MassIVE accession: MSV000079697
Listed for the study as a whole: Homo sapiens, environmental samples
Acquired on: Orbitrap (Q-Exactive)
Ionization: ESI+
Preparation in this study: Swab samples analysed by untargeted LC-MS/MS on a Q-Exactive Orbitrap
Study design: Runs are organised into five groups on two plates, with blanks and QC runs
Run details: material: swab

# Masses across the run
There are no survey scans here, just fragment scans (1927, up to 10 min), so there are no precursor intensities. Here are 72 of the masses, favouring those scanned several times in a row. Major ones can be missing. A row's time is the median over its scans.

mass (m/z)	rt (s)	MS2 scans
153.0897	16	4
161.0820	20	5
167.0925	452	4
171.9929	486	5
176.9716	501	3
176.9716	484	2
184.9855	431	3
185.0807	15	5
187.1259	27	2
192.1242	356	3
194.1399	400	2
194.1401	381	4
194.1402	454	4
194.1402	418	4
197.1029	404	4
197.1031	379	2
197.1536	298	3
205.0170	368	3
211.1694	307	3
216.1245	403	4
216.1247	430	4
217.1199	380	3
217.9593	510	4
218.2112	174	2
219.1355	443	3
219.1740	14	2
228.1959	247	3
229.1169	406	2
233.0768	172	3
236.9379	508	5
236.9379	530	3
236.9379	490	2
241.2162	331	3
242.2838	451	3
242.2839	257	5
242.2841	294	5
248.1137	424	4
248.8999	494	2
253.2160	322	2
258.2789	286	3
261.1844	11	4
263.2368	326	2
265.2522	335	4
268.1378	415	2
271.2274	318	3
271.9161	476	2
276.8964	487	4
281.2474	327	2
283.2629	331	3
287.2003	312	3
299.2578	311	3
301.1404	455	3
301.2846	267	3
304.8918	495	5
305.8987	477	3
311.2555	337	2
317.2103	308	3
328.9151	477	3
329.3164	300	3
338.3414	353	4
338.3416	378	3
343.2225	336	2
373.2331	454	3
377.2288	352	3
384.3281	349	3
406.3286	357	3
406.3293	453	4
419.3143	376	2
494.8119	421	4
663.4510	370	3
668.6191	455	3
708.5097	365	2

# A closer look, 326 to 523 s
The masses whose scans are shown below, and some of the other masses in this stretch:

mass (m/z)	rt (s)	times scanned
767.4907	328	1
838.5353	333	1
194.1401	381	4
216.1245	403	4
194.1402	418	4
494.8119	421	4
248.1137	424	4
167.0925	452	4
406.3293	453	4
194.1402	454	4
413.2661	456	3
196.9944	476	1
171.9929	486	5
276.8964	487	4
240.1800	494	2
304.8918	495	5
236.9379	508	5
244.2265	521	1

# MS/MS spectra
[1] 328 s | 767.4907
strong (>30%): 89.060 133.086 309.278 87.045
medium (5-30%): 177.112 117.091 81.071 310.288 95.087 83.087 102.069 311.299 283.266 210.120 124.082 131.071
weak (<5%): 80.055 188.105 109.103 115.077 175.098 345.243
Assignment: Ion formula probably C37H76KO13+. Another ion of the same compound would help confirm this.
Peak formulas, by exact mass:
- 87.045 C4H7O2+
- 89.060 C4H9O2+
- 95.087 C7H11+
- 117.091 C6H13O2+
- 131.071 C6H11O3+
- 133.086 C6H13O3+
- 177.112 C8H17O4+

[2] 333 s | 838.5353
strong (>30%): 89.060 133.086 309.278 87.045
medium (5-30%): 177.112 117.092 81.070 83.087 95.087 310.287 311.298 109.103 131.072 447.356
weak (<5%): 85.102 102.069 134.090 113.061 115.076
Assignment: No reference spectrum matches. Formula: undetermined. By mass alone: 89.060 C4H9O2+, 87.045 C4H7O2+, 81.070 C6H9+. Commonly read as 89.060 (polyethylene glycol unit), though other structures fit.

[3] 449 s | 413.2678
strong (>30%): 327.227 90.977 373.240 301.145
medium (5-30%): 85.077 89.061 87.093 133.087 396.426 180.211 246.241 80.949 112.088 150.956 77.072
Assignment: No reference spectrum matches. Formula: undetermined. By mass alone: 133.087 C6H13O3+, 89.061 C4H9O2+, 85.077 C4H9N2+. Commonly read as 89.061 (polyethylene glycol unit), though other structures fit.

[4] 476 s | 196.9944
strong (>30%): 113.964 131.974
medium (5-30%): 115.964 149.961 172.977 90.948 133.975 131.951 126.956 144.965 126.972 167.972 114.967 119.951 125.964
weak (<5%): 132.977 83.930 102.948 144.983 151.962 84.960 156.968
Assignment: Reads as inorganic or metal-containing ion.

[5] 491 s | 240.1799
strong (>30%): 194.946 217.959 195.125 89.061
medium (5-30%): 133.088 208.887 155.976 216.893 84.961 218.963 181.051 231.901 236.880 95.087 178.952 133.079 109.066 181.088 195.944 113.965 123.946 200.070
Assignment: Likely formula C10H22O5 ([M+NH4]+, ion C10H26NO5+). Some main peaks are unassigned, so the spectrum may be mixed.

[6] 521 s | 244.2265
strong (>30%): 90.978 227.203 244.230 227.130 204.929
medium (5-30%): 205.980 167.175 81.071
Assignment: Ion formula probably C14H30NO2+. Some main peaks are unassigned, so the spectrum may be mixed.

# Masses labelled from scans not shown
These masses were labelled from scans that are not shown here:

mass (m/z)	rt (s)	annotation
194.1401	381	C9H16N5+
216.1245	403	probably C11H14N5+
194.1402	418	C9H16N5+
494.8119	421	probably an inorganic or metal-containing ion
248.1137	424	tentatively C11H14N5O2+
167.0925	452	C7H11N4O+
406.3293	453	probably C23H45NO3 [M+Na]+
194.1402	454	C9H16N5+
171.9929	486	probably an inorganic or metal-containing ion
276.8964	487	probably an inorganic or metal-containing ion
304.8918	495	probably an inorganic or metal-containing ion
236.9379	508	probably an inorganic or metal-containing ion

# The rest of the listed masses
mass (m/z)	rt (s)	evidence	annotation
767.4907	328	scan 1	tentatively C37H76KO13+
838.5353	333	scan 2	no label
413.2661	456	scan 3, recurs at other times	no label (perhaps background, or a peak's tail)
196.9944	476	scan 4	probably an inorganic or metal-containing ion
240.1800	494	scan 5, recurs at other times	probably C10H22O5 [M+NH4]+ (the spectrum may be mixed) (perhaps background, or a peak's tail)
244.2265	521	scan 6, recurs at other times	tentatively C14H30NO2+ (the spectrum may be mixed) (perhaps background, or a peak's tail)